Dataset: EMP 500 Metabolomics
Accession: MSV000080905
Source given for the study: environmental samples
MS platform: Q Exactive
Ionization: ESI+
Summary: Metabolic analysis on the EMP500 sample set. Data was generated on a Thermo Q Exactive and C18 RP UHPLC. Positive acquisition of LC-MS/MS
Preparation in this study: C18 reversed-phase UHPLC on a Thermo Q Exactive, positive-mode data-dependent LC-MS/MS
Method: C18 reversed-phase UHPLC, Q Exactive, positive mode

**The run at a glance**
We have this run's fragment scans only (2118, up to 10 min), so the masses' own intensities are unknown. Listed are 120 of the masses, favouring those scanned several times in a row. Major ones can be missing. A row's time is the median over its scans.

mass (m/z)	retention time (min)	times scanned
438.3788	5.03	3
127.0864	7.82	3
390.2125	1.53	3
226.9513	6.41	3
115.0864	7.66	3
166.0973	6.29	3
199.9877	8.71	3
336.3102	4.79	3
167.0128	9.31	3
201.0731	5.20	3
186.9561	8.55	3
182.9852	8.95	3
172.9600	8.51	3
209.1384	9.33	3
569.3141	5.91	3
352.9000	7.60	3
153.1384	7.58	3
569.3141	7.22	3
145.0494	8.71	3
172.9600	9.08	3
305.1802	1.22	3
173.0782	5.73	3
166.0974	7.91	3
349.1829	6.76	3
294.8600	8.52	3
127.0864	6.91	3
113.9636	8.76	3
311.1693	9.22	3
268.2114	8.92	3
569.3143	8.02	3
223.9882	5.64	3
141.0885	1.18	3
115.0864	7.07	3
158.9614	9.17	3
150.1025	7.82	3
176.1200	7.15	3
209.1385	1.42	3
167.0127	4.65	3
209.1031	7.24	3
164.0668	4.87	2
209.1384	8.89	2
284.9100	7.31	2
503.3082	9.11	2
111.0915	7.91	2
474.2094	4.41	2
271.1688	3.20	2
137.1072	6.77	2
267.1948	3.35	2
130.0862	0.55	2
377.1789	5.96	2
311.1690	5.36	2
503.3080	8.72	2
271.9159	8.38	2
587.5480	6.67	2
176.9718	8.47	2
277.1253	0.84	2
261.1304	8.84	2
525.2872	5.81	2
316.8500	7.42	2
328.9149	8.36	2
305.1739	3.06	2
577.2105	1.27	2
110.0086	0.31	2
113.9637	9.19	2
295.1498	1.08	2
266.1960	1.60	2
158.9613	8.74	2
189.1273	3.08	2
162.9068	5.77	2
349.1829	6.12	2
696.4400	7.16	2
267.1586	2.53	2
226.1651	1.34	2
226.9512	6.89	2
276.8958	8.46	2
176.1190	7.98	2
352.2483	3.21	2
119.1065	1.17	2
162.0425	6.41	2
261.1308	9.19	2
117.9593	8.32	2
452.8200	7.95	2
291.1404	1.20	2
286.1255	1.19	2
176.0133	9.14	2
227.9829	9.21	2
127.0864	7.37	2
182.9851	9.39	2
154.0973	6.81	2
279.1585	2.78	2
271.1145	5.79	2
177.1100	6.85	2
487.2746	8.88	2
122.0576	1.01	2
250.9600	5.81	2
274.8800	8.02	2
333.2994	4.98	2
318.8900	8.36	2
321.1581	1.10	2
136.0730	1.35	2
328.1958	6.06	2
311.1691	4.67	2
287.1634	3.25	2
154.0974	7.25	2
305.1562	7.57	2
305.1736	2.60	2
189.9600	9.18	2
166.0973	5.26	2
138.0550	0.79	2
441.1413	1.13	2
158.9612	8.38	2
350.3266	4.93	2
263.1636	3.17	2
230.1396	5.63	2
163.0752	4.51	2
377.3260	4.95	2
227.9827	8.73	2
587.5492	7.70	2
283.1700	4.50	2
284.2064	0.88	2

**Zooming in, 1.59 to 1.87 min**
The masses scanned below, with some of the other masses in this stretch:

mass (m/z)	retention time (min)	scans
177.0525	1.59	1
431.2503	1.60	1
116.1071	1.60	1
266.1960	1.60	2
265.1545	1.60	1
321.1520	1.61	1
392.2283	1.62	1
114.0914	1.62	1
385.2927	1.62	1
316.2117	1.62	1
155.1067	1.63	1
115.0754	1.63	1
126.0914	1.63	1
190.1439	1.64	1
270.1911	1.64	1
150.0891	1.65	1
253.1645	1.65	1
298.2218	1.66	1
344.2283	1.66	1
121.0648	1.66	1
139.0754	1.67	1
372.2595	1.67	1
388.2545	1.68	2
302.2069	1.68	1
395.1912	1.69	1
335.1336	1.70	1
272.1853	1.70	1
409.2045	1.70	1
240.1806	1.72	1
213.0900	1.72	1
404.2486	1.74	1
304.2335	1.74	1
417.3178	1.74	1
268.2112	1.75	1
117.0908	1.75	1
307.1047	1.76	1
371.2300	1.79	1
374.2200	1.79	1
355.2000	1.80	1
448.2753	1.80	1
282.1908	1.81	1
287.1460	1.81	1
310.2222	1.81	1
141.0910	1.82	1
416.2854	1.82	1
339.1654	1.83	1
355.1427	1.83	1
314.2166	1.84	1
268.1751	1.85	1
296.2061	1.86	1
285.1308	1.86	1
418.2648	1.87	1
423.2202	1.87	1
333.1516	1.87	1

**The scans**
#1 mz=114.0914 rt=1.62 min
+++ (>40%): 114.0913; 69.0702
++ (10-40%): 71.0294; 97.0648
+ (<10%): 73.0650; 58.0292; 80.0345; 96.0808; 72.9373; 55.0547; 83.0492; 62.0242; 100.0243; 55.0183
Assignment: The ion is C6H12NO+.
Ranked candidates: Caprolactam, OC1=NCCCCC1 as [M+H]+ (0.24); Aminocaproic acid, NCCCCCC(=O)O as [M+H-H2O]+ (0.10); something else (0.66)
Fragment ions: 114.0913 = C6H12NO+ (precursor); 97.0648 = C6H9O+ (loss of NH3); 73.0650 = C4H9O+ (loss of C2H3N); 69.0702 = C5H9+ (loss of CH3NO); 58.0292 = C2H4NO+ (loss of C4H8)

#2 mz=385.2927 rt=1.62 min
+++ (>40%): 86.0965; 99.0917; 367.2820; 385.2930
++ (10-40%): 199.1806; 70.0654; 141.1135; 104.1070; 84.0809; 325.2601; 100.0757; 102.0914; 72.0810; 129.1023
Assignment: The ion is C18H37N6O3+. Class: Carboxylic acids and derivatives.
Fragment ions: 385.2930 = C18H37N6O3+ (precursor); 367.2820 = C18H35N6O2+ (loss of H2O); 325.2601 = C17H33N4O2+ (loss of CH4N2O); 199.1806 = C11H23N2O+ (loss of C7H14N4O2); 141.1135 = C6H13N4+; 129.1023 = C6H13N2O+; 104.1070 = C5H14NO+; 102.0914 = C5H12NO+; 100.0757 = C5H10NO+; 99.0917 = C5H11N2+; 86.0965 = C5H12N+; 84.0809 = C5H10N+; 72.0810 = C4H10N+; 70.0654 = C4H8N+

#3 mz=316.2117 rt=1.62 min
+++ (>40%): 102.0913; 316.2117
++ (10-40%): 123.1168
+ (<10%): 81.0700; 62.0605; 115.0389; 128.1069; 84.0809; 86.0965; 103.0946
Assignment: Ion C16H30NO5+, likely [M+H]+ of C16H29NO5; structure open. Class: Fatty Acyls.
Ranked candidates for C16H29NO5 [M+H]+: COC(=O)CCC(=O)OCCN1C(C)(C)CC(O)CC1(C)C (0.11); CC1(C)CC(OC(=O)CCCC(=O)O)CC(C)(C)N1CCO (in silico) (0.03); COC(=O)CCC(=O)OC1CC(C)(C)N(CCO)C(C)(C)C1 (in silico) (0.03); something else (0.83)
Fragment ions: 316.2117 = C16H30NO5+ (precursor); 123.1168 = C9H15+ (loss of C7H15NO5); 115.0389 = C5H7O3+; 102.0913 = C5H12NO+; 81.0700 = C6H9+; 62.0605 = C2H8NO+

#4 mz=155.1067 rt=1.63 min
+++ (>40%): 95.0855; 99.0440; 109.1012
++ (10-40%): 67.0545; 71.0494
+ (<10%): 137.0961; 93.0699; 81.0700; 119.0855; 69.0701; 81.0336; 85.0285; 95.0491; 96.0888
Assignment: The ion is C9H15O2+.
Fragment ions: 137.0961 = C9H13O+ (loss of H2O); 119.0855 = C9H11+ (loss of 2 H2O); 109.1012 = C8H13+ (loss of CH2O2); 99.0440 = C5H7O2+ (loss of C4H8); 95.0855 = C7H11+ (loss of C2H4O2); 95.0491 = C6H7O+ (loss of C3H8O); 93.0699 = C7H9+ (loss of C2H6O2); 85.0285 = C4H5O2+ (loss of C5H10); 81.0700 = C6H9+ (loss of C3H6O2); 81.0336 = C5H5O+ (loss of C4H10O); 71.0494 = C4H7O+ (loss of C5H8O); 69.0701 = C5H9+ (loss of C4H6O2); 67.0545 = C5H7+ (loss of C4H8O2)

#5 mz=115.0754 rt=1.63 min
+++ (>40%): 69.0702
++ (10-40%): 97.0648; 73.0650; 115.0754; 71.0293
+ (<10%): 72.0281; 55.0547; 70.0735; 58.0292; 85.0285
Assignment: The ion is C6H11O2+. Class: Lactones.
Fragment ions: 115.0754 = C6H11O2+ (precursor); 97.0648 = C6H9O+ (loss of H2O); 73.0650 = C4H9O+ (loss of C2H2O); 69.0702 = C5H9+ (loss of CH2O2)

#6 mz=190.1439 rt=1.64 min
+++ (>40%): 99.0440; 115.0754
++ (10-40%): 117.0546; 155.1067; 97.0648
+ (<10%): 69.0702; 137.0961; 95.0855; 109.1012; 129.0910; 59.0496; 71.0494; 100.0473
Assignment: The ion is C9H20NO3+.
Fragment ions: 155.1067 = C9H15O2+ (loss of H2O + NH3); 137.0961 = C9H13O+ (loss of 2 H2O + NH3); 117.0546 = C5H9O3+ (loss of C4H11N); 115.0754 = C6H11O2+ (loss of C3H9NO); 109.1012 = C8H13+; 99.0440 = C5H7O2+; 97.0648 = C6H9O+; 95.0855 = C7H11+; 69.0702 = C5H9+ (loss of C4H11NO3)

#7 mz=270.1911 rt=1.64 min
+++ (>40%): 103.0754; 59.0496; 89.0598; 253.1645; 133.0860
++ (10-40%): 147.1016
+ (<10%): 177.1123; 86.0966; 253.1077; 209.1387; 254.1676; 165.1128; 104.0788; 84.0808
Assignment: 2,5,8,11,14-Pentaoxahexadecan-16-ol, COCCOCCOCCOCCOCCO; C11H24O6, [M+NH4]+. No standard was run. Class: Organooxygen compounds.
Ranked candidates for C11H24O6 [M+NH4]+: 2,5,8,11,14-Pentaoxahexadecan-16-ol, COCCOCCOCCOCCOCCO (0.91); something else (0.09)
Fragment ions: 253.1645 = C11H25O6+ (loss of NH3); 177.1123 = C8H17O4+; 147.1016 = C7H15O3+ (piece *CCOCCOCCOC); 133.0860 = C6H13O3+; 103.0754 = C5H11O2+ (piece *CCOCCOC); 89.0598 = C4H9O2+; 59.0496 = C3H7O+

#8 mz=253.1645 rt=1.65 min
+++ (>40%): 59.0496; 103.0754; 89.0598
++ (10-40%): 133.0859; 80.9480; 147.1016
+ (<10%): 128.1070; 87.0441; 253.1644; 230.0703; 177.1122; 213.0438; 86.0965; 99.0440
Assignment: Appears at about the same time as scan 7, and the two masses fit one molecule, C11H24O6, as [M+NH4]+ there and [M+H]+ here. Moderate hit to 2,5,8,11,14-Pentaoxahexadecan-16-ol, COCCOCCOCCOCCOCCO; C11H24O6 as [M+H]+. The formula is firmer than the structure. (Organic oxygen compounds > Organooxygen compounds).
Fragment ions: 253.1644 = C11H25O6+ (precursor); 177.1122 = C8H17O4+ (loss of C3H8O2); 147.1016 = C7H15O3+ (loss of C4H10O3); 133.0859 = C6H13O3+ (loss of C5H12O3); 103.0754 = C5H11O2+ (loss of C6H14O4); 89.0598 = C4H9O2+ (loss of C7H16O4); 87.0441 = C4H7O2+; 59.0496 = C3H7O+ (loss of C8H18O5)

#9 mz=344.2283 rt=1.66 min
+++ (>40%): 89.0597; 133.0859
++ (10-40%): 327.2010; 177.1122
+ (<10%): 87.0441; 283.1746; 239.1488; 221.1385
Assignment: heptaethylene glycol, OCCOCCOCCOCCOCCOCCOCCO; C14H30O8, [M+NH4]+. No standard was run. Class: Organooxygen compounds.
Ranked candidates for C14H30O8 [M+NH4]+: heptaethylene glycol, OCCOCCOCCOCCOCCOCCOCCO (0.96); something else (0.04)
Fragment ions: 327.2010 = C14H31O8+ (loss of NH3); 177.1122 = C8H17O4+ (piece *CCOCCOCCOCCO); 133.0859 = C6H13O3+ (piece *CCOCCOCCO); 89.0597 = C4H9O2+ (piece *CCOCCO)

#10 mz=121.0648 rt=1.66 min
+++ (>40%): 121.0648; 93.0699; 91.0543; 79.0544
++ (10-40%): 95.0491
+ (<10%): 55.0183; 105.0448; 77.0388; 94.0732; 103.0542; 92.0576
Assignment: The ion is C8H9O+. Class: Benzene and substituted derivatives.
Fragment ions: 121.0648 = C8H9O+ (precursor); 95.0491 = C6H7O+ (loss of C2H2); 93.0699 = C7H9+ (loss of CO); 91.0543 = C7H7+ (loss of CH2O); 79.0544 = C6H7+ (loss of C2H2O); 77.0388 = C6H5+ (loss of C2H4O); 55.0183 = C3H3O+ (loss of C5H6)

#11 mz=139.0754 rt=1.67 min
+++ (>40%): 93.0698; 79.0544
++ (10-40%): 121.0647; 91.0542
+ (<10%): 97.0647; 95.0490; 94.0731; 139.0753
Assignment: The ion is C8H11O2+.
Fragment ions: 139.0753 = C8H11O2+ (precursor); 121.0647 = C8H9O+ (loss of H2O); 97.0647 = C6H9O+ (loss of C2H2O); 95.0490 = C6H7O+ (loss of C2H4O); 93.0698 = C7H9+ (loss of CH2O2); 91.0542 = C7H7+ (loss of CH4O2); 79.0544 = C6H7+ (loss of C2H4O2)

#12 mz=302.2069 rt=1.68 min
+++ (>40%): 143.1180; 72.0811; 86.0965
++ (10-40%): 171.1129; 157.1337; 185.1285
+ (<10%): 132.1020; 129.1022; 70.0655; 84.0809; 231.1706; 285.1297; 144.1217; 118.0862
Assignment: Ion C14H28N3O4+, likely [M+H]+ of C14H27N3O4; structure open.
Ranked candidates for C14H27N3O4 [M+H]+: Ala-Val-Ile, CCC(C)C(NC(=O)C(NC(=O)C(C)N)C(C)C)C(=O)O (0.18); Ala-Val-Leu, CC(C)CC(NC(=O)C(NC(=O)C(C)N)C(C)C)C(=O)O (0.12); something else (0.70)
Fragment ions: 185.1285 = C9H17N2O2+ (loss of C5H11NO2); 171.1129 = C8H15N2O2+ (loss of C6H13NO2); 157.1337 = C8H17N2O+ (loss of C6H11NO3); 143.1180 = C7H15N2O+ (loss of C7H13NO3); 132.1020 = C6H14NO2+ (loss of C8H14N2O2); 129.1022 = C6H13N2O+ (loss of C8H15NO3); 86.0965 = C5H12N+; 84.0809 = C5H10N+; 72.0811 = C4H10N+; 70.0655 = C4H8N+

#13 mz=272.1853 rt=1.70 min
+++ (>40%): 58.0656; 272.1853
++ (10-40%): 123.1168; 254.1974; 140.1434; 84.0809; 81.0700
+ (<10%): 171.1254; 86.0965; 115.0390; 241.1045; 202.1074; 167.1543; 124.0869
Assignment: Ion C14H26NO4+, likely [M+H]+ of C14H25NO4; structure open. Class: Fatty Acyls.
Ranked candidates for C14H25NO4 [M+H]+: COC(=O)CCC(=O)OC1CC(C)(C)NC(C)(C)C1 (0.25); CC1(C)CC(OC(=O)CCCC(=O)O)CC(C)(C)N1 (0.23); CC(CC(=O)OC1CC(C)(C)NC(C)(C)C1)C(=O)O (0.04); something else (0.48)
Fragment ions: 272.1853 = C14H26NO4+ (precursor); 202.1074 = C9H16NO4+ (loss of C5H10); 140.1434 = C9H18N+ (loss of C5H8O4); 123.1168 = C9H15+ (loss of C5H11NO4); 115.0390 = C5H7O3+ (loss of C9H19NO); 86.0965 = C5H12N+ (loss of C9H14O4); 84.0809 = C5H10N+ (loss of C9H16O4); 81.0700 = C6H9+ (loss of C8H17NO4); 58.0656 = C3H8N+

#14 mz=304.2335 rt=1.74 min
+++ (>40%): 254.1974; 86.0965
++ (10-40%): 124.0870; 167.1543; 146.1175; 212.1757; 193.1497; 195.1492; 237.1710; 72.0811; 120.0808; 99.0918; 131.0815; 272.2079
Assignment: Neutral losses: CH4O to 272.2079. By mass alone: 167.1543 C10H19N2+, 131.0815 C5H11N2O2+, 99.0918 C5H11N2+, 86.0965 C5H12N+, 72.0811 C4H10N+. Possible markers: 86.0965 (leucine or isoleucine immonium).

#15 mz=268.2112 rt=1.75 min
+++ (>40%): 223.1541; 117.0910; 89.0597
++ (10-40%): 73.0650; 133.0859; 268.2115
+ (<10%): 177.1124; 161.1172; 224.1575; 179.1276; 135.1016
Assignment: Ion C12H30NO5+, likely [M+NH4]+ of C12H26O5; structure open. Class: Organooxygen compounds.
Ranked candidates for C12H26O5 [M+NH4]+: 3,6,9,12,15-Pentaoxaheptadecane, CCOCCOCCOCCOCCOCC (0.10); something else (0.90)
Fragment ions: 268.2115 = C12H30NO5+ (precursor); 223.1541 = C10H23O5+ (loss of C2H7N); 133.0859 = C6H13O3+; 117.0910 = C6H13O2+; 89.0597 = C4H9O2+; 73.0650 = C4H9O+

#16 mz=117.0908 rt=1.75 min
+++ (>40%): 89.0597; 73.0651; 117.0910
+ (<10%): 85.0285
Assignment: The ion is C6H13O2+. May be an in-source fragment.
Fragment ions: 117.0910 = C6H13O2+ (precursor); 89.0597 = C4H9O2+ (loss of C2H4); 73.0651 = C4H9O+ (loss of C2H4O)

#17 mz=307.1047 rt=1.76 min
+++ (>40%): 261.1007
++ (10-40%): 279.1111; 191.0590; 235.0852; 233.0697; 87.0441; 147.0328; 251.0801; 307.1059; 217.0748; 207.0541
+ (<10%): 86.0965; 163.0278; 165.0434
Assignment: Neutral losses: CO to 279.1111, CH2O2 to 261.1007. By mass alone: 87.0441 C4H7O2+, 86.0965 C5H12N+.

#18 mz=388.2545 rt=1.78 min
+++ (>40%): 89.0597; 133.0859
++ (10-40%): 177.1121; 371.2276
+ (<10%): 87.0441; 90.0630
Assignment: Octaethylene glycol, OCCOCCOCCOCCOCCOCCOCCOCCO; C16H34O9, [M+NH4]+. No standard was run. Class: Organooxygen compounds.
Ranked candidates for C16H34O9 [M+NH4]+: Octaethylene glycol, OCCOCCOCCOCCOCCOCCOCCOCCO (0.90); something else (0.10)
Fragment ions: 371.2276 = C16H35O9+ (loss of NH3); 177.1121 = C8H17O4+ (piece *CCOCCOCCOCCO); 133.0859 = C6H13O3+ (piece *CCOCCOCCO); 89.0597 = C4H9O2+ (piece *CCOCCO)

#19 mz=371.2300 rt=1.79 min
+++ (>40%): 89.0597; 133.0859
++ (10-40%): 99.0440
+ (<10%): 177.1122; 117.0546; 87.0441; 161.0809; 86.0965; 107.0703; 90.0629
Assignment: By mass alone: 133.0859 C6H13O3+, 117.0546 C5H9O3+, 99.0440 C5H7O2+, 89.0597 C4H9O2+. Possible markers: 133.0859 (polyethylene glycol unit), 89.0597 (polyethylene glycol unit).

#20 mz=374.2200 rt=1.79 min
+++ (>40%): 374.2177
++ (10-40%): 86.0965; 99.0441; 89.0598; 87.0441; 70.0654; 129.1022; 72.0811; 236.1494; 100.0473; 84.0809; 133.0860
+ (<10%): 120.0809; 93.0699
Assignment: By mass alone: 133.0860 C6H13O3+, 129.1022 C6H13N2O+, 120.0809 C8H10N+, 99.0441 C5H7O2+, 93.0699 C7H9+, 89.0598 C4H9O2+, 87.0441 C4H7O2+, 86.0965 C5H12N+, 84.0809 C5H10N+, 72.0811 C4H10N+, 70.0654 C4H8N+. Possible markers: 133.0860 (polyethylene glycol unit), 120.0809 (phenylalanine immonium), 89.0598 (polyethylene glycol unit).

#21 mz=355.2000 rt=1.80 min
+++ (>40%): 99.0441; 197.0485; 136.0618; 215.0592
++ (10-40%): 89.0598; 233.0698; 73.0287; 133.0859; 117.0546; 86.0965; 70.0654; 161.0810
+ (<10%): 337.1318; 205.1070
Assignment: By mass alone: 136.0618 C5H6N5+, 133.0859 C6H13O3+, 117.0546 C5H9O3+, 99.0441 C5H7O2+, 89.0598 C4H9O2+, 86.0965 C5H12N+, 73.0287 C3H5O2+, 70.0654 C4H8N+. Possible markers: 136.0618 (protonated adenine), 89.0598 (polyethylene glycol unit).

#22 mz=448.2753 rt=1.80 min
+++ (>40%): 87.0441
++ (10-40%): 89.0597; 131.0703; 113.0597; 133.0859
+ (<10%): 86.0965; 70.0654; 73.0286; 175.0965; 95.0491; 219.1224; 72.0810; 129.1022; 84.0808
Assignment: Ion formula probably C18H42NO11+.
Fragment ions: 219.1224 = C10H19O5+; 175.0965 = C8H15O4+; 133.0859 = C6H13O3+; 131.0703 = C6H11O3+; 113.0597 = C6H9O2+; 95.0491 = C6H7O+; 89.0597 = C4H9O2+; 87.0441 = C4H7O2+; 73.0286 = C3H5O2+

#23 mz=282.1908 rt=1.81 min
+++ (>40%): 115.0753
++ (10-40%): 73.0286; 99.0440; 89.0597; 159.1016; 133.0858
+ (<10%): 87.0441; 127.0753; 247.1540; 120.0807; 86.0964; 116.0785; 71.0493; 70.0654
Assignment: Ion C12H28NO6+, likely [M+NH4]+ of C12H24O6; structure open.
Fragment ions: 247.1540 = C12H23O5+ (loss of H2O + NH3); 133.0858 = C6H13O3+ (loss of C6H15NO3); 127.0753 = C7H11O2+; 115.0753 = C6H11O2+; 99.0440 = C5H7O2+; 89.0597 = C4H9O2+ (loss of C8H19NO4); 87.0441 = C4H7O2+; 73.0286 = C3H5O2+

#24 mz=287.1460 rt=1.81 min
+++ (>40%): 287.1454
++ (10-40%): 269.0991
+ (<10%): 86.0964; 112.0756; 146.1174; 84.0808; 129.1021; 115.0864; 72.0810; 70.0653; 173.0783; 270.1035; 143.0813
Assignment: Appears at about the same time as scan 23, and together they fit one molecule, C12H24O6, as [M+NH4]+ there and [M+Na]+ here. Going by this scan only: By mass alone: 143.0813 C6H11N2O2+, 115.0864 C5H11N2O+, 86.0964 C5H12N+, 84.0808 C5H10N+, 72.0810 C4H10N+, 70.0653 C4H8N+. Possible markers: 86.0964 (leucine or isoleucine immonium).

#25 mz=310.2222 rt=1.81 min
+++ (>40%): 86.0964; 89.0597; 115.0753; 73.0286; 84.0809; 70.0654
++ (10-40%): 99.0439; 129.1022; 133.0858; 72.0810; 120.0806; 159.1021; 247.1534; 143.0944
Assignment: Ion formula probably C14H32NO6+. This ion alone may not settle the call.
Fragment ions: 247.1534 = C12H23O5+; 159.1021 = C8H15O3+; 133.0858 = C6H13O3+ (loss of C8H19NO3); 120.0806 = C8H10N+; 115.0753 = C6H11O2+; 99.0439 = C5H7O2+; 89.0597 = C4H9O2+; 86.0964 = C5H12N+; 84.0809 = C5H10N+; 73.0286 = C3H5O2+; 72.0810 = C4H10N+; 70.0654 = C4H8N+

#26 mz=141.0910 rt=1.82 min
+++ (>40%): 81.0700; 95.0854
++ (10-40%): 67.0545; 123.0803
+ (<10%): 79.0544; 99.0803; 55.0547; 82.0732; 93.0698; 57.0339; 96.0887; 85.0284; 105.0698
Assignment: The ion is C8H13O2+.
Fragment ions: 123.0803 = C8H11O+ (loss of H2O); 99.0803 = C6H11O+ (loss of C2H2O); 95.0854 = C7H11+ (loss of CH2O2); 81.0700 = C6H9+ (loss of C2H4O2); 79.0544 = C6H7+ (loss of C2H6O2); 67.0545 = C5H7+ (loss of C3H6O2)

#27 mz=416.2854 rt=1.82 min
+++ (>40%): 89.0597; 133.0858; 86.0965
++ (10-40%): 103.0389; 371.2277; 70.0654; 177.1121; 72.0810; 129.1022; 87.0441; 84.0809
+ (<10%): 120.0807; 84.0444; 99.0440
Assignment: Ion formula probably C18H42NO9+. Class: Organooxygen compounds.
Fragment ions: 371.2277 = C16H35O9+ (loss of C2H7N); 177.1121 = C8H17O4+; 133.0858 = C6H13O3+; 103.0389 = C4H7O3+; 99.0440 = C5H7O2+; 89.0597 = C4H9O2+; 87.0441 = C4H7O2+

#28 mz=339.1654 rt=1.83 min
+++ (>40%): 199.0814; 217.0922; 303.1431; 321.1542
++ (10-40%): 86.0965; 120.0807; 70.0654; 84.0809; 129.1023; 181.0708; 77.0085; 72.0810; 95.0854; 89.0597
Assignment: Ion formula probably C15H23N4O5+. This scan alone may not settle the call.
Fragment ions: 321.1542 = C15H21N4O4+ (loss of H2O); 217.0922 = C7H13N4O4+ (loss of C8H10O); 129.1023 = C6H13N2O+; 120.0807 = C8H10N+; 95.0854 = C7H11+; 89.0597 = C4H9O2+; 86.0965 = C5H12N+; 84.0809 = C5H10N+; 72.0810 = C4H10N+; 70.0654 = C4H8N+

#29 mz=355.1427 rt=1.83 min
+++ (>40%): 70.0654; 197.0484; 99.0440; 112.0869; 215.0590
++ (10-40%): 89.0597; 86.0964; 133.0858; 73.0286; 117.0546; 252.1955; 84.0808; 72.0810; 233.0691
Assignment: Ion formula probably C15H23N4O4S+.
Fragment ions: 233.0691 = C7H13N4O3S+ (loss of C8H10O); 215.0590 = C7H11N4O2S+ (loss of C8H12O2); 197.0484 = C7H9N4OS+ (loss of C8H14O3); 117.0546 = C5H9O3+; 112.0869 = C5H10N3+; 99.0440 = C5H7O2+; 86.0964 = C5H12N+; 84.0808 = C5H10N+; 73.0286 = C3H5O2+; 72.0810 = C4H10N+; 70.0654 = C4H8N+

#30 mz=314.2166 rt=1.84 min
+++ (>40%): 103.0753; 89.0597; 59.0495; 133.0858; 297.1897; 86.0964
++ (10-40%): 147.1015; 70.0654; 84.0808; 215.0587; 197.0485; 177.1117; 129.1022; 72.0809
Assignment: The ion is C13H32NO7+. Class: Organooxygen compounds.
Fragment ions: 297.1897 = C13H29O7+ (loss of NH3); 147.1015 = C7H15O3+; 133.0858 = C6H13O3+; 103.0753 = C5H11O2+; 89.0597 = C4H9O2+; 59.0495 = C3H7O+

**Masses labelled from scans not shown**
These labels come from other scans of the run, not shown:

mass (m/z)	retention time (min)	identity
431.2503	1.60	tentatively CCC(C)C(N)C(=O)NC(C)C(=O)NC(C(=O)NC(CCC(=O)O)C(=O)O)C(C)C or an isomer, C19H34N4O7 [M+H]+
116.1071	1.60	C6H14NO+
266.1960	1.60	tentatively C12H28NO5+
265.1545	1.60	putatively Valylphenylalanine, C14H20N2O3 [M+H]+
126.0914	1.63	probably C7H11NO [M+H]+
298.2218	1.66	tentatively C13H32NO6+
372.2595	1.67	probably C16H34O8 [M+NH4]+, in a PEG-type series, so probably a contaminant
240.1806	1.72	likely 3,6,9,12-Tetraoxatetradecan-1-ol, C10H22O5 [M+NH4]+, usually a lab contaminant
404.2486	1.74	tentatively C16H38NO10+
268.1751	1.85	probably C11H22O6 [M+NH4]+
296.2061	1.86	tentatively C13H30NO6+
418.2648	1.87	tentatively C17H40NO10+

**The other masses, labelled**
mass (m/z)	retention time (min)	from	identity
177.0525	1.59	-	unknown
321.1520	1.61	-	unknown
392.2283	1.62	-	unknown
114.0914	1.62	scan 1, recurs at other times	C6H12NO+ (perhaps background, or a peak's tail)
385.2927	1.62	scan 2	C18H37N6O3+
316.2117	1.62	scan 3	probably C16H29NO5 [M+H]+
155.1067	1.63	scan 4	C9H15O2+
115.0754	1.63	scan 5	C6H11O2+
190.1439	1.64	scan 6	C9H20NO3+
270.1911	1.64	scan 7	2,5,8,11,14-Pentaoxahexadecan-16-ol, C11H24O6 [M+NH4]+, usually a lab contaminant
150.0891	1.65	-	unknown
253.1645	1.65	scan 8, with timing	probably [M+H]+ of the molecule that gives 270.1911 (2,5,8,11,14-Pentaoxahexadecan-16-ol), usually a lab contaminant
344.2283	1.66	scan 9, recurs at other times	heptaethylene glycol, C14H30O8 [M+NH4]+, usually a lab contaminant (perhaps background, or a peak's tail)
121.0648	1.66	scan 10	C8H9O+
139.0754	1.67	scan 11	C8H11O2+
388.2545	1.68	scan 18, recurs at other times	Octaethylene glycol, C16H34O9 [M+NH4]+, usually a lab contaminant (perhaps background, or a peak's tail)
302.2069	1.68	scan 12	probably C14H27N3O4 [M+H]+
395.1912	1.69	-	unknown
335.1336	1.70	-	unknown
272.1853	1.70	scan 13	probably C14H25NO4 [M+H]+
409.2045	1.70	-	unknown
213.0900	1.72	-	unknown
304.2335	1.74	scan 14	unknown
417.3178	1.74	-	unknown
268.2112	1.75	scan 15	probably C12H26O5 [M+NH4]+
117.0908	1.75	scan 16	C6H13O2+
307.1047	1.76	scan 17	unknown
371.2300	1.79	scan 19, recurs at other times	unknown (perhaps background, or a peak's tail)
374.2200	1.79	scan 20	unknown
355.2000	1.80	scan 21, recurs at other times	unknown (perhaps background, or a peak's tail)
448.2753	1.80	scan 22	tentatively C18H42NO11+
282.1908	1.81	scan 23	probably C12H24O6 [M+NH4]+, in a PEG-type series, so probably a contaminant
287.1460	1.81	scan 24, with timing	probably [M+Na]+ of the molecule that gives 282.1908 (C12H24O6), in a PEG-type series, so probably a contaminant
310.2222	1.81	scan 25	tentatively C14H32NO6+
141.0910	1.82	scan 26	C8H13O2+
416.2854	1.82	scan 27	tentatively C18H42NO9+, in a PEG-type series, so probably a contaminant
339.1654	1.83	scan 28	tentatively C15H23N4O5+
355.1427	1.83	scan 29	tentatively C15H23N4O4S+
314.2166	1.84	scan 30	C13H32NO7+, in a PEG-type series, so probably a contaminant
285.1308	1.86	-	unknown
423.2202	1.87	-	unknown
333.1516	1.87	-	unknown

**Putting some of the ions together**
- At 1.64 min, 2 masses probably come from one molecule, 2,5,8,11,14-Pentaoxahexadecan-16-ol (C11H24O6), usually a lab contaminant: 270.1911 [M+NH4]+ and 253.1645 [M+H]+.
- At 1.81 min, 2 masses probably come from one molecule, C12H24O6, in a PEG-type series, so probably a contaminant: 282.1908 [M+NH4]+ and 287.1460 [M+Na]+.